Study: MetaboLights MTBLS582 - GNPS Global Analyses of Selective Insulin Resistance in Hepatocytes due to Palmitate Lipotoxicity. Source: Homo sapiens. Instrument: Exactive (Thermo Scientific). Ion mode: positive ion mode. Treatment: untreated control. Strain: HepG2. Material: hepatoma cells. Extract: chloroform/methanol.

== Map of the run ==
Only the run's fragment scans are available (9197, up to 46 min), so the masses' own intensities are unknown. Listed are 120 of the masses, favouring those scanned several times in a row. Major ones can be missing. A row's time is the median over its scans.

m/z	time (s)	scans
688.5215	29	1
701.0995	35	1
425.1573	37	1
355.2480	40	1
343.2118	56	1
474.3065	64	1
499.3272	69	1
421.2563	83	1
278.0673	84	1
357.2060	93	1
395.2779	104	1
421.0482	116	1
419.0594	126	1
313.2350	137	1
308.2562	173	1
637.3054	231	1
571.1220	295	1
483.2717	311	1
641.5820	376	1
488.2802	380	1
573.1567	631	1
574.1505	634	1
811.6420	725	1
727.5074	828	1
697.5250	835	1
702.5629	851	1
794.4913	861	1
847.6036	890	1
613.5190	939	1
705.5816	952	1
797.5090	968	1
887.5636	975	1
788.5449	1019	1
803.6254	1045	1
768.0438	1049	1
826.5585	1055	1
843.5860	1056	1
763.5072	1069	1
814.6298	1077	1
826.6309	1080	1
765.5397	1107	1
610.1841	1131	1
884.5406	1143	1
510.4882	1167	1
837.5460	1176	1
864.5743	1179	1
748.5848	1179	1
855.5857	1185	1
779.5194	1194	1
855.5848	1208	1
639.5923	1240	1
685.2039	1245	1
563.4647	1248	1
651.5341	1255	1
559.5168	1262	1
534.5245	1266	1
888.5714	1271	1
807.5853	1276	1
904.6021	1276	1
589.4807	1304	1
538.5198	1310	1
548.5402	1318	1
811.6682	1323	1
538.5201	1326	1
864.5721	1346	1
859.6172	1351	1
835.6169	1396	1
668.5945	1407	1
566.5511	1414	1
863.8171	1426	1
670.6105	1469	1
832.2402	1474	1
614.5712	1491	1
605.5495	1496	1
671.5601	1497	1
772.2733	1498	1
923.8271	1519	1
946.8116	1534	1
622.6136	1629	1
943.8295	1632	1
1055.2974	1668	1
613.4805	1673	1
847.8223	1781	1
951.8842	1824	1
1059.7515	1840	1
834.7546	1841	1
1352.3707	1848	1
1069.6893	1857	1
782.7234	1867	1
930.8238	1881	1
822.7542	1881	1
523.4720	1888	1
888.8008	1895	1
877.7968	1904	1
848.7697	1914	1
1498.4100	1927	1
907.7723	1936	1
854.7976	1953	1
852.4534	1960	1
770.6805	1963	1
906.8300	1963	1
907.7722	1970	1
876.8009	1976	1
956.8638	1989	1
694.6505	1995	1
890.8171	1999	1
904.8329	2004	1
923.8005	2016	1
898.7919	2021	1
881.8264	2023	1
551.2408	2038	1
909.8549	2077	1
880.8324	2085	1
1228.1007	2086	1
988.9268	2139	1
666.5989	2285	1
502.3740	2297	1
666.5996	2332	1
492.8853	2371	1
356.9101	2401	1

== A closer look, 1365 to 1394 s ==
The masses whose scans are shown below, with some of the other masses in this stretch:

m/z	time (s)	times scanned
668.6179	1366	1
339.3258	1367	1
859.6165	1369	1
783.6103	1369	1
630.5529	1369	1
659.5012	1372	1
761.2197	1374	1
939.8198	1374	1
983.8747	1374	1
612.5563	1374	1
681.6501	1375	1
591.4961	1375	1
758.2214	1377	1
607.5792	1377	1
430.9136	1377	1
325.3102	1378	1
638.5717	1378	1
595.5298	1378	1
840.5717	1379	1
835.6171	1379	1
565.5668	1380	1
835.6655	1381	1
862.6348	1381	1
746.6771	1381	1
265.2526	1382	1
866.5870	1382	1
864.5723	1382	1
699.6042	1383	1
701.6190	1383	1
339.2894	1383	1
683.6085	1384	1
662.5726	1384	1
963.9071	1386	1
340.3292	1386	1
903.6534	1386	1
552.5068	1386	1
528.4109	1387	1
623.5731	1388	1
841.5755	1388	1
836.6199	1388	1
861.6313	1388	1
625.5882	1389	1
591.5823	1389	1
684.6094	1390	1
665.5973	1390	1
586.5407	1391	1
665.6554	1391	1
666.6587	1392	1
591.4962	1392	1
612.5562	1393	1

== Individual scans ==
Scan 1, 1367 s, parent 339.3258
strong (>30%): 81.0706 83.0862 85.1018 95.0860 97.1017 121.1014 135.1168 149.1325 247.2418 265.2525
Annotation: Ion formula C22H43O2+; adduct and structure open. Confidence 1.00. Class: Fatty Acyls.
Peak assignments: 149.1325 = C11H17+; 135.1168 = C10H15+; 121.1014 = C9H13+; 97.1017 = C7H13+; 95.0860 = C7H11+; 85.1018 = C6H13+; 83.0862 = C6H11+; 81.0706 = C6H9+

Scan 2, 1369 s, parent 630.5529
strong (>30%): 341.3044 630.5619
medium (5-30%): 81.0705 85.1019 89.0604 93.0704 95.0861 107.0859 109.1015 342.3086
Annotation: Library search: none. Formula: undetermined. Small ions: 109.1015 C8H13+, 107.0859 C8H11+, 95.0861 C7H11+, 93.0704 C7H9+, 89.0604 C4H9O2+, 85.1019 C6H13+, 81.0705 C6H9+.

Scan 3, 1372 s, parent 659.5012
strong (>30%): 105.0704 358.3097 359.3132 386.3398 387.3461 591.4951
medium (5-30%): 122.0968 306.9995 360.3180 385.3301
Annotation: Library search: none. Formula: undetermined. Small ions: 122.0968 C8H12N+, 105.0704 C8H9+.

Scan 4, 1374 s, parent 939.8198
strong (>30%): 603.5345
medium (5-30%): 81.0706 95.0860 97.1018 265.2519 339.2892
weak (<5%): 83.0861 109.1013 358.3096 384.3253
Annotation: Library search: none. Formula: undetermined. Small ions: 97.1018 C7H13+, 95.0860 C7H11+, 81.0706 C6H9+.

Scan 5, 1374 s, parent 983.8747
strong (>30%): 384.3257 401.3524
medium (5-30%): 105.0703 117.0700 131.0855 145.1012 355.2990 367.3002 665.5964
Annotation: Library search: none. Formula: undetermined. Small ions: 131.0855 C10H11+, 117.0700 C9H9+, 105.0703 C8H9+.

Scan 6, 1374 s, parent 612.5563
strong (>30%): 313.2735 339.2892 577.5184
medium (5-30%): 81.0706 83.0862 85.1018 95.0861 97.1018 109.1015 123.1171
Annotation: The fragments point to diacylglycerol: DG 16:0_18:1, C37H70O5, [M+NH4]+.
Peak assignments: 123.1171 = C9H15+; 109.1015 = C8H13+; 97.1018 = C7H13+; 95.0861 = C7H11+; 85.1018 = C6H13+; 83.0862 = C6H11+; 81.0706 = C6H9+

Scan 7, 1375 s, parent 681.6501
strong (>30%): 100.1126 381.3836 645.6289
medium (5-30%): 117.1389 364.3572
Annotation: Ion formula C42H85N2O4+; adduct and structure open.

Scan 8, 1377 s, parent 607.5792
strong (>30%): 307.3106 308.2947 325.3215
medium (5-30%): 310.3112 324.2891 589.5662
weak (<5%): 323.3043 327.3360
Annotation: Likely formula C38H74N2O3 ([M+H]+, ion C38H75N2O3+).

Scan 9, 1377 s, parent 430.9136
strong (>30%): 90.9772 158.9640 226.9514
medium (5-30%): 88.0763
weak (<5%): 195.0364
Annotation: Likely salt cluster ion. Confidence 0.84.

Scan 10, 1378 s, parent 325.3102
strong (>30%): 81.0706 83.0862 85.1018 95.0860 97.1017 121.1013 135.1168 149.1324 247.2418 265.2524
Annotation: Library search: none. Formula: undetermined. Small ions: 121.1013 C9H13+, 97.1017 C7H13+, 95.0860 C7H11+, 85.1018 C6H13+, 83.0862 C6H11+, 81.0706 C6H9+.

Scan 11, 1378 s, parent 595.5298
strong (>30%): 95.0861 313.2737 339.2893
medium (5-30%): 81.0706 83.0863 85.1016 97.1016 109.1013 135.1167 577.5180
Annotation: Appears at about the same time as scan 6, and the two masses fit one molecule, C37H70O5, as [M+NH4]+ there and [M+H]+ here. That would make the ion C37H71O5+.

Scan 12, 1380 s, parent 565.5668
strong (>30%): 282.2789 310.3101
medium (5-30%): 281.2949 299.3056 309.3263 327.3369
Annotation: Ion formula C36H73N2O2+; adduct and structure open.

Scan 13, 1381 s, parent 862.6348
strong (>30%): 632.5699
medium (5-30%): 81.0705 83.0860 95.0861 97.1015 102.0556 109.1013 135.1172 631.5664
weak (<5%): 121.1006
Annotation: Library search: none. Formula: undetermined. Small ions: 135.1172 C10H15+, 109.1013 C8H13+, 102.0556 C4H8NO2+, 97.1015 C7H13+, 95.0861 C7H11+, 83.0860 C6H11+, 81.0705 C6H9+.

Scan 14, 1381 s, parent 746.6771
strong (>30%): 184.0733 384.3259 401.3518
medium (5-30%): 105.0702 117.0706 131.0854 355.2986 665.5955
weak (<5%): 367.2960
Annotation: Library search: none. Formula: undetermined. Small ions: 117.0706 C9H9+, 105.0702 C8H9+.

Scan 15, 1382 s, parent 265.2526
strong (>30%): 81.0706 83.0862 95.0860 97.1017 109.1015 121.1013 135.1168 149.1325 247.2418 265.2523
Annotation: Ion formula C18H33O+; adduct and structure open. Confidence 1.00. Class: Fatty Acyls.
Peak assignments: 265.2523 = precursor; 149.1325 = C11H17+; 135.1168 = C10H15+; 121.1013 = C9H13+; 109.1015 = C8H13+; 97.1017 = C7H13+; 95.0860 = C7H11+; 83.0862 = C6H11+; 81.0706 = C6H9+

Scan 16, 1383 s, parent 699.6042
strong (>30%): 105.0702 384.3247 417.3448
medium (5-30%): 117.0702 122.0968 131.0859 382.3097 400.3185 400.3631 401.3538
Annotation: Tentative composition C44H79N2O4+. Confidence 0.64.
Ranked candidates for C44H78N2O4 [M+H]+: CCCCCCC(O)CC=CCCCCCCCC(=O)NCc1cccc(CNC(=O)CCCCCCCCCCC(O)CCCCCC)c1 (in silico) (0.15); none of these (0.85)
Peak assignments: 401.3538 = C26H45N2O+; 131.0859 = C10H11+; 122.0968 = C8H12N+; 117.0702 = C9H9+; 105.0702 = C8H9+

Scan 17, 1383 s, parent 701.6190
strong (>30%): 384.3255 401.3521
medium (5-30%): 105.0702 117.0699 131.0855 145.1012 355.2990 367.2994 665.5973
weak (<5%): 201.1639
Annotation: Tentative composition C44H81N2O4+. Confidence 0.67. Class: Fatty Acyls.
Ranked candidates for C44H80N2O4 [M+H]+: CCCCCCC(O)CCCCCCCCCCC(=O)NCc1cccc(CNC(=O)CCCCCCCCCCC(O)CCCCCC)c1 (0.42); none of these (0.58)
Peak assignments: 145.1012 = C11H13+; 131.0855 = C10H11+; 117.0699 = C9H9+; 105.0702 = C8H9+

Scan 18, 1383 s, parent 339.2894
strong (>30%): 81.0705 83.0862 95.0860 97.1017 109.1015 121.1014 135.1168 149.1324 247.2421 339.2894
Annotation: Likely formula C21H40O4 ([M+H-H2O]+, ion C21H39O3+). Confidence 0.97. Class: Glycerolipids.
Peak assignments: 339.2894 = precursor; 247.2421 = C18H31+; 149.1324 = C11H17+; 135.1168 = C10H15+; 121.1014 = C9H13+; 109.1015 = C8H13+; 97.1017 = C7H13+; 95.0860 = C7H11+; 83.0862 = C6H11+; 81.0705 = C6H9+

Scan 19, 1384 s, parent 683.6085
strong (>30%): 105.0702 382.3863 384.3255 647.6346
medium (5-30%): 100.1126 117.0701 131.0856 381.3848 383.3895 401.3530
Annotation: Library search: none. Formula: undetermined. Mass differences fit HCl to 647.6346. Small ions: 131.0856 C10H11+, 117.0701 C9H9+, 105.0702 C8H9+, 100.1126 C6H14N+.

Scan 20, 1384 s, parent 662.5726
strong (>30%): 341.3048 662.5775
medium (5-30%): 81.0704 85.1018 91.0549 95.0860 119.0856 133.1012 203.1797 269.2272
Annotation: C41H72O5, seen as [M+NH4]+: DG 18:0_20:4. Belongs to diacylglycerol.
Peak assignments: 662.5775 = precursor; 269.2272 = C20H29+; 203.1797 = C15H23+; 133.1012 = C10H13+; 119.0856 = C9H11+; 95.0860 = C7H11+; 91.0549 = C7H7+

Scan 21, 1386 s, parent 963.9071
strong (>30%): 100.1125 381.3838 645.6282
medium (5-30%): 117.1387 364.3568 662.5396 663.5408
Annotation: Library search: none. Formula: undetermined. Small ions: 117.1387 C6H17N2+, 100.1125 C6H14N+.

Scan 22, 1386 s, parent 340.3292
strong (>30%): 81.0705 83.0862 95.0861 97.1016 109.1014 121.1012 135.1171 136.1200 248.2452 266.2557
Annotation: A weak lead: FA 18:1 ester of butanol, C22H42O2, [M+H]+. The selected precursor is its M+1 isotope peak. Confidence 0.60.

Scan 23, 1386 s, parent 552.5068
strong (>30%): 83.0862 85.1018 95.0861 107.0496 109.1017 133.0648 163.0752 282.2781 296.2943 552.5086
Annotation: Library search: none. Formula: undetermined. Small ions: 109.1017 C8H13+, 107.0496 C7H7O+, 95.0861 C7H11+, 85.1018 C6H13+, 83.0862 C6H11+.

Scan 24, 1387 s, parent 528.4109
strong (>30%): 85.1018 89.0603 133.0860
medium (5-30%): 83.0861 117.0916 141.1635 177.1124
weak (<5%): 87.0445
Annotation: [M+NH4]+ of C26H54O9; a weak lead is CCCCCCCCCCOCCOCCOCCOCCOCCOCCOCCOCCO or something close to it. Confidence 0.52. Class: Organooxygen compounds.
Ranked candidates for C26H54O9 [M+NH4]+: CCCCCCCCCCOCCOCCOCCOCCOCCOCCOCCOCCO (0.47); CC(C)CCCCCCCOCCOCCOCCOCCOCCOCCOCCOCCO (0.08); CCCCCC(CCC)COCCOCCOCCOCCOCCOCCOCCOCCO (0.04); none of these (0.41)
Peak assignments: 177.1124 = C8H17O4+; 141.1635 = C10H21+; 133.0860 = C6H13O3+; 117.0916 = C6H13O2+; 89.0603 = C4H9O2+; 85.1018 = C6H13+; 83.0861 = C6H11+

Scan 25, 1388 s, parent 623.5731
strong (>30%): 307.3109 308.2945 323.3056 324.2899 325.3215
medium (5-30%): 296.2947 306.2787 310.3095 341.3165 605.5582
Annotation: Likely formula C38H74N2O4 ([M+H]+, ion C38H75N2O4+).

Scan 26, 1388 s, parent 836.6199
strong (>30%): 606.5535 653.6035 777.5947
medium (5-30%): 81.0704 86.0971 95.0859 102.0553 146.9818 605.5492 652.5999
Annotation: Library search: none. Formula: undetermined. Small ions: 102.0553 C4H8NO2+, 95.0859 C7H11+, 86.0971 C5H12N+, 81.0704 C6H9+.

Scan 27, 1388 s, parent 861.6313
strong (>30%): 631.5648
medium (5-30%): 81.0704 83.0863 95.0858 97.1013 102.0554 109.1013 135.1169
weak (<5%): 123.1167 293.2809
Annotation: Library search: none. Formula: undetermined. Small ions: 135.1169 C10H15+, 109.1013 C8H13+, 102.0554 C4H8NO2+, 97.1013 C7H13+, 95.0858 C7H11+, 83.0863 C6H11+, 81.0704 C6H9+.

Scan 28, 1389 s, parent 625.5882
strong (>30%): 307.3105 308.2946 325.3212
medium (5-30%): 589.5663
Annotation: Ion formula C38H77N2O4+; adduct and structure open.

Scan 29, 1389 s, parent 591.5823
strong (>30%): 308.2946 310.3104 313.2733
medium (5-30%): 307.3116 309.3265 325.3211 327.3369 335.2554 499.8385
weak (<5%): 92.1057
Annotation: Likely formula C38H74N2O2 ([M+H]+, ion C38H75N2O2+).

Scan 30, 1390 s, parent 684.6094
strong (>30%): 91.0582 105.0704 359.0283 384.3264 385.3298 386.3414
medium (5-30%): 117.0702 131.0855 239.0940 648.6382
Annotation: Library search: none. Formula: undetermined. Small ions: 131.0855 C10H11+, 117.0702 C9H9+, 105.0704 C8H9+.

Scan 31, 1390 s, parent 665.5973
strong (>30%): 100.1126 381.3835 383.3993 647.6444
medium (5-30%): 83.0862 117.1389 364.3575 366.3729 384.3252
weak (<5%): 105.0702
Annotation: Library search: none. Formula: undetermined. Small ions: 117.1389 C6H17N2+, 100.1126 C6H14N+, 83.0862 C6H11+.

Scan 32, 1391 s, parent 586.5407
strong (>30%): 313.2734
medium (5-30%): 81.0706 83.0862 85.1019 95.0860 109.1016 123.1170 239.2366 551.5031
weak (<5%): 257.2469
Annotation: diacylglycerol; DG 16:0_16:0; C35H68O5; [M+NH4]+.
Peak assignments: 123.1170 = C9H15+; 109.1016 = C8H13+; 95.0860 = C7H11+; 85.1019 = C6H13+; 83.0862 = C6H11+; 81.0706 = C6H9+

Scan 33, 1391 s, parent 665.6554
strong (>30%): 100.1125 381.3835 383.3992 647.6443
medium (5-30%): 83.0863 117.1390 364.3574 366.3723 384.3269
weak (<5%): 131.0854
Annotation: Likely formula C42H84N2O3 ([M+H]+, ion C42H85N2O3+).

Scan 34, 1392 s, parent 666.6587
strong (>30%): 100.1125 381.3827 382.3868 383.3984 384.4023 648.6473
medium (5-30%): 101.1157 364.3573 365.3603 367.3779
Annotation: Ion formula C42H85N2O3+; adduct and structure open. The selected precursor is its M+1 isotope peak.

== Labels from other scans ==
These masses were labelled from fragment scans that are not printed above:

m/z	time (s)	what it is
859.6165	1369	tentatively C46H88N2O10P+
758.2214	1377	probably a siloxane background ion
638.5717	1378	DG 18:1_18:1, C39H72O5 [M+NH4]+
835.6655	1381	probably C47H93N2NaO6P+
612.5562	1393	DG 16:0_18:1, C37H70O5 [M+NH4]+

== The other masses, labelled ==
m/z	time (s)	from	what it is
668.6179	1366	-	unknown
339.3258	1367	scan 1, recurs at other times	C22H43O2+ (perhaps background, or a peak's tail)
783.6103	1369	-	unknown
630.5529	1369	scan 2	unknown
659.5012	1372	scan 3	unknown
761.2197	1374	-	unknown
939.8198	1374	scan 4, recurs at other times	unknown (perhaps background, or a peak's tail)
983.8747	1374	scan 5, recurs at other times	unknown (perhaps background, or a peak's tail)
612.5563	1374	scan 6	DG 16:0_18:1, C37H70O5 [M+NH4]+
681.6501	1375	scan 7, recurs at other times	probably C42H85N2O4+ (perhaps background, or a peak's tail)
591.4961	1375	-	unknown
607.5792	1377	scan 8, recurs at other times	probably C38H74N2O3 [M+H]+ (perhaps background, or a peak's tail)
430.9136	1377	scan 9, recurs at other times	probably a salt cluster ion (perhaps background, or a peak's tail)
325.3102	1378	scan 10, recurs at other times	unknown (perhaps background, or a peak's tail)
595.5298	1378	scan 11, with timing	probably [M+H]+ of the molecule that gives 612.5563 (DG 16:0_18:1)
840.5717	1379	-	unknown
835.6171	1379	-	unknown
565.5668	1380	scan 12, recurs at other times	probably C36H73N2O2+ (perhaps background, or a peak's tail)
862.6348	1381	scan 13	unknown
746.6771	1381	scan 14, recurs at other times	unknown (perhaps background, or a peak's tail)
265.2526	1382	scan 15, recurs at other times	C18H33O+ (perhaps background, or a peak's tail)
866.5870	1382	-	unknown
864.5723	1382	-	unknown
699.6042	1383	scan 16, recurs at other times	tentatively C44H79N2O4+ (perhaps background, or a peak's tail)
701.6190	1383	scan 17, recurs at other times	tentatively C44H81N2O4+ (perhaps background, or a peak's tail)
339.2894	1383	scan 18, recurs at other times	probably C21H40O4 [M+H-H2O]+ (perhaps background, or a peak's tail)
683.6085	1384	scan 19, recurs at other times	unknown (perhaps background, or a peak's tail)
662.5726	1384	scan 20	putatively DG 18:0_20:4, C41H72O5 [M+NH4]+
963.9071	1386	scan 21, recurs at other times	unknown (perhaps background, or a peak's tail)
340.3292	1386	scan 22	perhaps an isotope peak of C22H43O2+
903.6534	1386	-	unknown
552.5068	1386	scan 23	unknown
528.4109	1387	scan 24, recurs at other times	tentatively CCCCCCCCCCOCCOCCOCCOCCOCCOCCOCCOCCO or an isomer, C26H54O9 [M+NH4]+, usually a lab contaminant (perhaps background, or a peak's tail)
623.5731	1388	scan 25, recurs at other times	probably C38H74N2O4 [M+H]+ (perhaps background, or a peak's tail)
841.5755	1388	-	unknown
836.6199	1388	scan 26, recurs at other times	unknown (perhaps background, or a peak's tail)
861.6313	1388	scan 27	unknown
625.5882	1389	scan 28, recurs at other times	probably C38H77N2O4+ (perhaps background, or a peak's tail)
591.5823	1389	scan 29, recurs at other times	probably C38H74N2O2 [M+H]+ (perhaps background, or a peak's tail)
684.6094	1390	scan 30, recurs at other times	unknown (perhaps background, or a peak's tail)
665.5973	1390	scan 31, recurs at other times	unknown (perhaps background, or a peak's tail)
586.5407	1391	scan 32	DG 16:0_16:0, C35H68O5 [M+NH4]+
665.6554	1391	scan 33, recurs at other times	probably C42H84N2O3 [M+H]+ (perhaps background, or a peak's tail)
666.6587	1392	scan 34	perhaps an isotope peak of C42H85N2O3+
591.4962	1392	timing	probably [M+Na]+ of the molecule that gives 586.5407 (DG 16:0_16:0)

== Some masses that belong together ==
- At 1374 s, 2 masses probably come from one molecule, DG 16:0_18:1 (C37H70O5): 612.5563 [M+NH4]+ and 595.5298 [M+H]+.
- At 1391 s, 2 masses probably come from one molecule, DG 16:0_16:0 (C35H68O5): 586.5407 [M+NH4]+ and 591.4962 [M+Na]+.